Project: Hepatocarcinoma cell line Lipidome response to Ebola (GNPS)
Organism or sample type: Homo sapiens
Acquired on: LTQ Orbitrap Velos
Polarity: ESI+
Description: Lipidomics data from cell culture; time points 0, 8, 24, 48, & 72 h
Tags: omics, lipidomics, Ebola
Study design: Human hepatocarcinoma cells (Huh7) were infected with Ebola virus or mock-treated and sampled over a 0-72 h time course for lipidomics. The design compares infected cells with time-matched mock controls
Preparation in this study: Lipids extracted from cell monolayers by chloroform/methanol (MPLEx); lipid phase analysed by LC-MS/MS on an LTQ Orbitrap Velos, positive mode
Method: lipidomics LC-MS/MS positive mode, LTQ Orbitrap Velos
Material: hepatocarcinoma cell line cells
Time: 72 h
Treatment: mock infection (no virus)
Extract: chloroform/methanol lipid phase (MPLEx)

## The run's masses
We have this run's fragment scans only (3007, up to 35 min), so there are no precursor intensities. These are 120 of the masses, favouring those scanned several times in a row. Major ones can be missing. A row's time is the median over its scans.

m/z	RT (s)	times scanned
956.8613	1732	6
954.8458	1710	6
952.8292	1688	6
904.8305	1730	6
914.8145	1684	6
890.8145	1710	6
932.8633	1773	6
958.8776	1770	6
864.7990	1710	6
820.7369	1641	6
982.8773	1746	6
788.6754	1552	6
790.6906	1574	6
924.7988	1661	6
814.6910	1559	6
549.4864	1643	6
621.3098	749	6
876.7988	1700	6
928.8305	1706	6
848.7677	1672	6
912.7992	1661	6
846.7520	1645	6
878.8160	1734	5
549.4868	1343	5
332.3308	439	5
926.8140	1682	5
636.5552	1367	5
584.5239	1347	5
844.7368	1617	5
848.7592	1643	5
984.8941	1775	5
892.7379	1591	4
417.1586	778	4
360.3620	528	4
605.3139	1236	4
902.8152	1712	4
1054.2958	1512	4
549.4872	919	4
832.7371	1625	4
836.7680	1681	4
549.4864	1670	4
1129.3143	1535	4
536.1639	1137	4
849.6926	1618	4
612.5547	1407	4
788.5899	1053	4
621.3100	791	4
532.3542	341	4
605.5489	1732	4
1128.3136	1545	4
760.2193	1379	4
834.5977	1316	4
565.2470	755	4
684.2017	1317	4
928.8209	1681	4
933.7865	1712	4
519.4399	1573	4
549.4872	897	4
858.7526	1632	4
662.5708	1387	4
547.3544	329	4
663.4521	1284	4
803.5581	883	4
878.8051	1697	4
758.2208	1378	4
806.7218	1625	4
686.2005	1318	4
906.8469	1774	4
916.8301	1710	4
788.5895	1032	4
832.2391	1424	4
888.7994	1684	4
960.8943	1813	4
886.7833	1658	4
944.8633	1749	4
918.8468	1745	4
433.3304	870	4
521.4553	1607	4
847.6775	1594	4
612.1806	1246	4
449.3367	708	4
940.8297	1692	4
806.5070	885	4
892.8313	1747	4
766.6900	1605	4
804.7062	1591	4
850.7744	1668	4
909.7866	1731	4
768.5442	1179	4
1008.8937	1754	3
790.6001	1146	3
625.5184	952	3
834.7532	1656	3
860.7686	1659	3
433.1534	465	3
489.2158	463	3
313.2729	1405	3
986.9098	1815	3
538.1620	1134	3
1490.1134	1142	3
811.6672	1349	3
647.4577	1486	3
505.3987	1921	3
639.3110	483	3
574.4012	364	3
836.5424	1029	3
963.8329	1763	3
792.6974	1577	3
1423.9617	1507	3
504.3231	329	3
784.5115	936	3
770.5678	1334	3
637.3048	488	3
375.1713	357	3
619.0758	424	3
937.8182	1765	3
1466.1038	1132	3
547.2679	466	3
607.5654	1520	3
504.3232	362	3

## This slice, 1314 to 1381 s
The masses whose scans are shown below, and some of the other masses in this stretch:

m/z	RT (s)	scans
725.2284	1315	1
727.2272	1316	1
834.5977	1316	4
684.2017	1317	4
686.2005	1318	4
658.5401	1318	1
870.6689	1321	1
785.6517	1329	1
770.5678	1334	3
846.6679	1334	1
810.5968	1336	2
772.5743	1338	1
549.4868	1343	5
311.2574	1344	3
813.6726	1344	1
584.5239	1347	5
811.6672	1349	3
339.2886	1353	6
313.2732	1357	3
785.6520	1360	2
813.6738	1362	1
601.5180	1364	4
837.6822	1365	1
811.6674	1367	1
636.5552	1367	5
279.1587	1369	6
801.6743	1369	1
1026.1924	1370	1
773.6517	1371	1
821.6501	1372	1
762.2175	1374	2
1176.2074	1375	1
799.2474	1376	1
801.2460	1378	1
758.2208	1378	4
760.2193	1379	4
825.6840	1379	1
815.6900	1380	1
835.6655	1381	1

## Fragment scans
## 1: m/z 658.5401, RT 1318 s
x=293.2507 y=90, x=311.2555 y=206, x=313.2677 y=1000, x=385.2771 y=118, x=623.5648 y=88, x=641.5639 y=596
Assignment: Ion formula C41H72NO5+; adduct and structure open. This scan alone may not settle the call. Much of the strong signal is not assigned to this ion.

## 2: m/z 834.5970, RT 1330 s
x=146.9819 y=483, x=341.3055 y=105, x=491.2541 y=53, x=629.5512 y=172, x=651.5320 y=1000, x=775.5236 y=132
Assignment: Ion formula probably C46H86NNaO8P+. (p = 0.59). Class: Glycerophospholipids.
Fragment ions: m/z 146.9819 C2H5NaO4P+ | m/z 341.3055 C21H41O3+ | m/z 491.2541 C25H41NaO6P+ | m/z 629.5512 C41H73O4+ | m/z 775.5236 C43H77NaO8P+

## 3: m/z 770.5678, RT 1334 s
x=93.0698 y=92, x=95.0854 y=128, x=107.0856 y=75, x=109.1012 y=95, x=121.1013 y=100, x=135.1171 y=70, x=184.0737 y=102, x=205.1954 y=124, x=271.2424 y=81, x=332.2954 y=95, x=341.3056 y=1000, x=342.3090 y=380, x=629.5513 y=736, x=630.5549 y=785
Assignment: Ion formula C43H81NO8P+; adduct and structure open. (p = 1.00). Class: Glycerophospholipids.
Fragment ions: m/z 93.0698 C7H9+ | m/z 95.0854 C7H11+ | m/z 107.0856 C8H11+ | m/z 109.1012 C8H13+ | m/z 121.1013 C9H13+ | m/z 135.1171 C10H15+ | m/z 184.0737 C5H15NO4P+ | m/z 205.1954 C15H25+ | m/z 271.2424 C20H31+ | m/z 332.2954 C22H38NO+ | m/z 341.3056 C21H41O3+ | m/z 629.5513 C41H73O4+

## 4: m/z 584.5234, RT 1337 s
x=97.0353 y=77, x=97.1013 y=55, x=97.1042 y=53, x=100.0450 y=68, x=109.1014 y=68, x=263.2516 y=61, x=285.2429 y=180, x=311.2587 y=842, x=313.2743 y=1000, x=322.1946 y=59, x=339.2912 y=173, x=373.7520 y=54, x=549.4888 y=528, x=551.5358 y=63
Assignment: DG 16:0_16:1, C35H66O5, [M+NH4]+; diacylglycerol by its class-specific fragments.
Fragment ions: m/z 97.1013 C7H13+ | m/z 109.1014 C8H13+ | m/z 285.2429 C17H33O3+ | m/z 311.2587 C19H35O3+ | m/z 313.2743 C19H37O3+ | m/z 549.4888 C35H65O4+

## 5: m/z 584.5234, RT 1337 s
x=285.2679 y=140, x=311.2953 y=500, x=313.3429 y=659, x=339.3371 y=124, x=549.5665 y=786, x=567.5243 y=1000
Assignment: Ion formula probably C35H70NO5+.

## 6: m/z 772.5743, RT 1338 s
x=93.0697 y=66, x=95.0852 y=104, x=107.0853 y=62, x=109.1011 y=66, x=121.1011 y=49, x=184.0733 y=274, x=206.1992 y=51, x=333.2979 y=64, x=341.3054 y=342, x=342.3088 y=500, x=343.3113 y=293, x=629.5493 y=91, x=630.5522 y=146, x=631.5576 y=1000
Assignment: Ion formula probably C43H81NO8P+. (p = 0.89) Class: Glycerophospholipids. What was isolated is the M+2 isotope of that ion.

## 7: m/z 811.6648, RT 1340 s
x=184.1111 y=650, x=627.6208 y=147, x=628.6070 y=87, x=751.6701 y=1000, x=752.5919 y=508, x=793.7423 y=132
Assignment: Ion formula probably C45H93N2NaO6P+.

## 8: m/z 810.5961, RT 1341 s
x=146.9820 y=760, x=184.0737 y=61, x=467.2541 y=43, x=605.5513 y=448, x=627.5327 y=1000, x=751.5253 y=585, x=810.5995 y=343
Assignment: Ion formula probably C44H86NNaO8P+. This scan alone may not settle the call. (p = 0.76).
Fragment ions: m/z 146.9820 C2H5NaO4P+ | m/z 467.2541 C23H41NaO6P+ | m/z 605.5513 C39H73O4+ | m/z 751.5253 C41H77NaO8P+ | m/z 810.5995 C44H86NNaO8P+ precursor

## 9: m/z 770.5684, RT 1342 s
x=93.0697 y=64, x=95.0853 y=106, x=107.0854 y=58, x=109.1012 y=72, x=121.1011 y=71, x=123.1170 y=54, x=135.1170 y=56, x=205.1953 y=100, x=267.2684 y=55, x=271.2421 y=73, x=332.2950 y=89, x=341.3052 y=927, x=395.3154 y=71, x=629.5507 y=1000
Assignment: Level 3: PE 38:3 | C43H80NO8P | [M+H]+.
Fragment ions: m/z 93.0697 C7H9+ | m/z 95.0853 C7H11+ | m/z 107.0854 C8H11+ | m/z 109.1012 C8H13+ | m/z 121.1011 C9H13+ | m/z 123.1170 C9H15+ | m/z 135.1170 C10H15+ | m/z 205.1953 C15H25+ | m/z 267.2684 C18H35O+ | m/z 271.2421 C20H31+ | m/z 332.2950 C22H38NO+ | m/z 341.3052 C21H41O3+ | m/z 395.3154 C24H43O4+ | m/z 629.5507 C41H73O4+

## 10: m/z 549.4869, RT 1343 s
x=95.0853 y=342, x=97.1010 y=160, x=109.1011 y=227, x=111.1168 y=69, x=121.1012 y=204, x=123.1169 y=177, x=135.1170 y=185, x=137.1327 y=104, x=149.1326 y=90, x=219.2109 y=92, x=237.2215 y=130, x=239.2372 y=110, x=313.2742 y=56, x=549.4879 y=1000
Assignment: Likely formula C35H66O5 ([M+H-H2O]+, ion C35H65O4+). (p = 0.91). Class: Glycerolipids.
Fragment ions: m/z 95.0853 C7H11+ | m/z 97.1010 C7H13+ | m/z 109.1011 C8H13+ | m/z 111.1168 C8H15+ | m/z 121.1012 C9H13+ | m/z 123.1169 C9H15+ | m/z 135.1170 C10H15+ | m/z 137.1327 C10H17+ | m/z 149.1326 C11H17+ | m/z 219.2109 C16H27+ | m/z 237.2215 C16H29O+ | m/z 239.2372 C16H31O+ | m/z 313.2742 C19H37O3+ | m/z 549.4879 C35H65O4+ precursor

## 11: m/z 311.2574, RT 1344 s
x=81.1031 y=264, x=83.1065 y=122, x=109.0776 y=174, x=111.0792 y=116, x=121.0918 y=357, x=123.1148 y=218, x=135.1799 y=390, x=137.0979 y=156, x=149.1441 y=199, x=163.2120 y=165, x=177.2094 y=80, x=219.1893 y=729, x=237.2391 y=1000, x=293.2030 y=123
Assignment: Ion formula C19H35O3+; adduct and structure open. This scan alone may not settle the call. Much of the strong signal is not assigned to this ion.

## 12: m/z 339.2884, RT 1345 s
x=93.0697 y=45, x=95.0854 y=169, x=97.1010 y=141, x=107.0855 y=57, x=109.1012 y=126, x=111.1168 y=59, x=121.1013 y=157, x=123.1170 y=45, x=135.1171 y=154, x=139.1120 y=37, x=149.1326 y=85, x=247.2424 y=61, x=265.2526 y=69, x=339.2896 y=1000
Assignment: Ion formula C21H39O3+; adduct and structure open. (p = 1.00).
Fragment ions: m/z 93.0697 C7H9+ | m/z 95.0854 C7H11+ | m/z 97.1010 C7H13+ | m/z 107.0855 C8H11+ | m/z 109.1012 C8H13+ | m/z 111.1168 C8H15+ | m/z 121.1013 C9H13+ | m/z 123.1170 C9H15+ | m/z 135.1171 C10H15+ | m/z 139.1120 C9H15O+ | m/z 149.1326 C11H17+ | m/z 247.2424 C18H31+ | m/z 265.2526 C18H33O+ | m/z 339.2896 C21H39O3+ precursor

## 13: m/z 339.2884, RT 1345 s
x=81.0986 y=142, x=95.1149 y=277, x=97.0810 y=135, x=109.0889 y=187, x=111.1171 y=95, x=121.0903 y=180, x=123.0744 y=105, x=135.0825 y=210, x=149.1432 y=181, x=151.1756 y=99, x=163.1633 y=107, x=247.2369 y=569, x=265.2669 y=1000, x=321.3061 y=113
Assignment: Ion formula C21H39O3+; adduct and structure open. This scan alone may not settle the call. Much of the strong signal is not assigned to this ion.

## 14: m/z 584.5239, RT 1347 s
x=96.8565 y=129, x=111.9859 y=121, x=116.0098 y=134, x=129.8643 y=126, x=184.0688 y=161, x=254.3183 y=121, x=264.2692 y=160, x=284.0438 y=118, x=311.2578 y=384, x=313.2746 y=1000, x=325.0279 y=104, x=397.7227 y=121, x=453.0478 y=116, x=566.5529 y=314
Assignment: Likely formula C35H66O5 ([M+NH4]+, ion C35H70NO5+). (p = 0.95). Class: Glycerolipids.
Fragment ions: m/z 264.2692 C18H34N+ | m/z 311.2578 C19H35O3+ | m/z 313.2746 C19H37O3+

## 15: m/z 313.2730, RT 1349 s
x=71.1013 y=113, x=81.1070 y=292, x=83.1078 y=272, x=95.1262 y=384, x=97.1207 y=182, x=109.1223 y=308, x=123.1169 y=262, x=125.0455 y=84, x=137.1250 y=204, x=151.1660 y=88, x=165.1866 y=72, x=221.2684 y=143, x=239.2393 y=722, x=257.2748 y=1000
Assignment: Ion formula probably C19H37O3+. This scan alone may not settle the call. Much of the strong signal is not assigned to this ion.

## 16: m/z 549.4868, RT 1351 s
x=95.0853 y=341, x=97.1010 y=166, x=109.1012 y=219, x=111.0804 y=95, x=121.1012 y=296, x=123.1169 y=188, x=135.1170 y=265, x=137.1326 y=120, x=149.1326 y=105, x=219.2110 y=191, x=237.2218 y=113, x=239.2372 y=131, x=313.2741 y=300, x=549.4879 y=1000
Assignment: Ion formula C35H65O4+; adduct and structure open. (p = 0.99). Class: Glycerolipids.
Fragment ions: m/z 95.0853 C7H11+ | m/z 97.1010 C7H13+ | m/z 109.1012 C8H13+ | m/z 111.0804 C7H11O+ | m/z 121.1012 C9H13+ | m/z 123.1169 C9H15+ | m/z 135.1170 C10H15+ | m/z 137.1326 C10H17+ | m/z 149.1326 C11H17+ | m/z 219.2110 C16H27+ | m/z 237.2218 C16H29O+ | m/z 239.2372 C16H31O+ | m/z 313.2741 C19H37O3+ | m/z 549.4879 C35H65O4+ precursor

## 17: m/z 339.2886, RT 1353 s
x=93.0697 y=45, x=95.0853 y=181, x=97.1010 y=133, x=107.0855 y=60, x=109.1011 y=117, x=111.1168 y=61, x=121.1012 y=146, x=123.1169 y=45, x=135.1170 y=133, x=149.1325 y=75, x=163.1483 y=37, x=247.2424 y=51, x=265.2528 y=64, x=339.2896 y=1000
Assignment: Ion formula C21H39O3+; adduct and structure open. (p = 1.00).
Fragment ions: m/z 93.0697 C7H9+ | m/z 95.0853 C7H11+ | m/z 97.1010 C7H13+ | m/z 107.0855 C8H11+ | m/z 109.1011 C8H13+ | m/z 111.1168 C8H15+ | m/z 121.1012 C9H13+ | m/z 123.1169 C9H15+ | m/z 135.1170 C10H15+ | m/z 149.1325 C11H17+ | m/z 163.1483 C12H19+ | m/z 247.2424 C18H31+ | m/z 265.2528 C18H33O+ | m/z 339.2896 C21H39O3+ precursor

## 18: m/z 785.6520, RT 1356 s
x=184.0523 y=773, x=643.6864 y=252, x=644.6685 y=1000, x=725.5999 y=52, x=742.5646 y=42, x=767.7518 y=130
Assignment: Tentatively the lipid SM 40:2;O2 (C45H89N2O6P, [M+H]+). (p = 0.66).
Fragment ions: m/z 643.6864 C44H87N2+ | m/z 644.6685 C44H86NO+

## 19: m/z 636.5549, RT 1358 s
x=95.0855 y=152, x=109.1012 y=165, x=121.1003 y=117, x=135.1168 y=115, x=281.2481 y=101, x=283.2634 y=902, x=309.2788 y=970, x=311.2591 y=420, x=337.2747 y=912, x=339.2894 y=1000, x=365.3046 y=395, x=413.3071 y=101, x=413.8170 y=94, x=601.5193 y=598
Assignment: Fragments are those of a diacylglycerol. Mass fits DG 36:3, C39H70O5, as [M+NH4]+.
Fragment ions: m/z 95.0855 C7H11+ | m/z 109.1012 C8H13+ | m/z 121.1003 C9H13+ | m/z 135.1168 C10H15+ | m/z 281.2481 C18H33O2+ | m/z 283.2634 C18H35O2+ | m/z 309.2788 C20H37O2+ | m/z 311.2591 C19H35O3+ | m/z 337.2747 C21H37O3+ | m/z 339.2894 C21H39O3+ | m/z 365.3046 C23H41O3+ | m/z 601.5193 C39H69O4+

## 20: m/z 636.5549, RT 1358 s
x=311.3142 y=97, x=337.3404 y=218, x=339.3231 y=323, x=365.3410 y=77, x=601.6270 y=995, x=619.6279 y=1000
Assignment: Ion formula C39H74NO5+; adduct and structure open. This scan alone may not settle the call. Much of the strong signal is not assigned to this ion.

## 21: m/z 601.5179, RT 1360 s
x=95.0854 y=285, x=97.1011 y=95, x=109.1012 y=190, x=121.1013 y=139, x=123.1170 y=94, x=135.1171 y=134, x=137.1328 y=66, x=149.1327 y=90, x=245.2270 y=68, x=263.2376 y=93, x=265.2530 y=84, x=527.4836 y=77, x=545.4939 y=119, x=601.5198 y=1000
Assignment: Ion formula probably C39H69O4+. (p = 0.85).
Fragment ions: m/z 95.0854 C7H11+ | m/z 97.1011 C7H13+ | m/z 109.1012 C8H13+ | m/z 121.1013 C9H13+ | m/z 123.1170 C9H15+ | m/z 135.1171 C10H15+ | m/z 137.1328 C10H17+ | m/z 149.1327 C11H17+ | m/z 245.2270 C18H29+ | m/z 263.2376 C18H31O+ | m/z 265.2530 C18H33O+ | m/z 527.4836 C36H63O2+ | m/z 545.4939 C36H65O3+ | m/z 601.5198 C39H69O4+ precursor

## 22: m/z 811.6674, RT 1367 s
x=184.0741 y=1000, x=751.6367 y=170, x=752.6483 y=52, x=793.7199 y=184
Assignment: sphingomyelin; SM 42:3;O2; C47H91N2O6P; [M+H]+.
Fragment ions: m/z 184.0741 C5H15NO4P+ | m/z 751.6367 C46H88O5P+

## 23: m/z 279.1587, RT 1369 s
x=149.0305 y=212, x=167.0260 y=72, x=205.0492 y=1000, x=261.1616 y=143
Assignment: Ion formula C16H23O4+; adduct and structure open. This scan alone may not settle the call. Much of the strong signal is not assigned to this ion.

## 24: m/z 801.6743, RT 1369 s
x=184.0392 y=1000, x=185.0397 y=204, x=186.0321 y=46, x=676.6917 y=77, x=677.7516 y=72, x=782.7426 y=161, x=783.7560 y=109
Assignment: Ion formula probably C46H92N2O6P+. What was isolated is the M+2 isotope of that ion. (p = 0.56)

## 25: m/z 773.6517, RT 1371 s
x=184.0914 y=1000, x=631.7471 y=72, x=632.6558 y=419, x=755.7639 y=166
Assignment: Ion formula probably C44H90N2O6P+. Much of the strong signal is not assigned to this ion.

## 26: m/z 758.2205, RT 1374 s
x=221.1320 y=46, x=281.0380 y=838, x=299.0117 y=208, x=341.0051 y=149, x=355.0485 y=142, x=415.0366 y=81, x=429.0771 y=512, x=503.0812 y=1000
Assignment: Likely siloxane background ion. This scan alone may not settle the call. (p = 0.93)

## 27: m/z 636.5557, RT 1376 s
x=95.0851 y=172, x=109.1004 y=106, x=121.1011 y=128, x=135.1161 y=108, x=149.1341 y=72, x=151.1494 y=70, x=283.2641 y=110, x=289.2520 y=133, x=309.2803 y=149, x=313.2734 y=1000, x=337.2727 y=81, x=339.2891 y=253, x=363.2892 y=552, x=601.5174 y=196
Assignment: diacylglycerol; DG 16:0_20:3; C39H70O5; [M+NH4]+.
Fragment ions: m/z 95.0851 C7H11+ | m/z 109.1004 C8H13+ | m/z 121.1011 C9H13+ | m/z 135.1161 C10H15+ | m/z 283.2641 C18H35O2+ | m/z 289.2520 C20H33O+ | m/z 313.2734 C19H37O3+ | m/z 337.2727 C21H37O3+ | m/z 339.2891 C21H39O3+ | m/z 363.2892 C23H39O3+ | m/z 601.5174 C39H69O4+

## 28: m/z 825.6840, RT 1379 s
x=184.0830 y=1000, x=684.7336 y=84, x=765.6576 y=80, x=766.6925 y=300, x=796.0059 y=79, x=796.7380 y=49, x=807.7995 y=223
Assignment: Ion formula probably C48H94N2O6P+. This scan alone may not settle the call.

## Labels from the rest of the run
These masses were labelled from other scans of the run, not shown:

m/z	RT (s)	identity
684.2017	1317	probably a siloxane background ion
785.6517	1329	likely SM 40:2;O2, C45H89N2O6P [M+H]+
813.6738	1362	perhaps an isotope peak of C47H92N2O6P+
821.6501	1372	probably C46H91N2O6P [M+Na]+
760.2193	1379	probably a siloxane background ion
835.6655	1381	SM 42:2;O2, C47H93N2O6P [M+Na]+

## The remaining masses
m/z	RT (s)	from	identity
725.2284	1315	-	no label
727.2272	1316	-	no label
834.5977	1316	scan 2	tentatively C46H86NNaO8P+
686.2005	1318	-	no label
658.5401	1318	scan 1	probably C41H72NO5+ (the spectrum may be mixed)
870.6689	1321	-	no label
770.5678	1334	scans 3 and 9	PE 38:3, C43H80NO8P [M+H]+
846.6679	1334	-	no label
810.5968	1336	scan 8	tentatively C44H86NNaO8P+
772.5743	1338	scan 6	perhaps an isotope peak of C43H81NO8P+
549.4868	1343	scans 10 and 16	probably C35H66O5 [M+H-H2O]+
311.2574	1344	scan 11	probably C19H35O3+ (the spectrum may be mixed)
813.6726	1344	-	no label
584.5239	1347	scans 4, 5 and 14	DG 16:0_16:1, C35H66O5 [M+NH4]+
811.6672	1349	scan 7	tentatively C45H93N2NaO6P+
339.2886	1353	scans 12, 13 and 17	C21H39O3+
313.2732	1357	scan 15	tentatively C19H37O3+ (the spectrum may be mixed)
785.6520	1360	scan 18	tentatively SM 40:2;O2, C45H89N2O6P [M+H]+
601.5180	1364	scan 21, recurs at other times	tentatively C39H69O4+ (perhaps background, or a peak's tail)
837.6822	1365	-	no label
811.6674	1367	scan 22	SM 42:3;O2, C47H91N2O6P [M+H]+
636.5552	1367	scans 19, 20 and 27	DG 36:3, C39H70O5 [M+NH4]+
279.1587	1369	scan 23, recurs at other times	probably C16H23O4+ (the spectrum may be mixed) (perhaps background, or a peak's tail)
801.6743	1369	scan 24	perhaps an isotope peak of C46H92N2O6P+
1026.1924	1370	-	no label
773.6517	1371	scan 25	tentatively C44H90N2O6P+ (the spectrum may be mixed)
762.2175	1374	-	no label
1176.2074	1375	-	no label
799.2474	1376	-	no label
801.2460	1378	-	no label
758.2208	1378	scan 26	probably a siloxane background ion
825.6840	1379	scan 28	tentatively C48H94N2O6P+
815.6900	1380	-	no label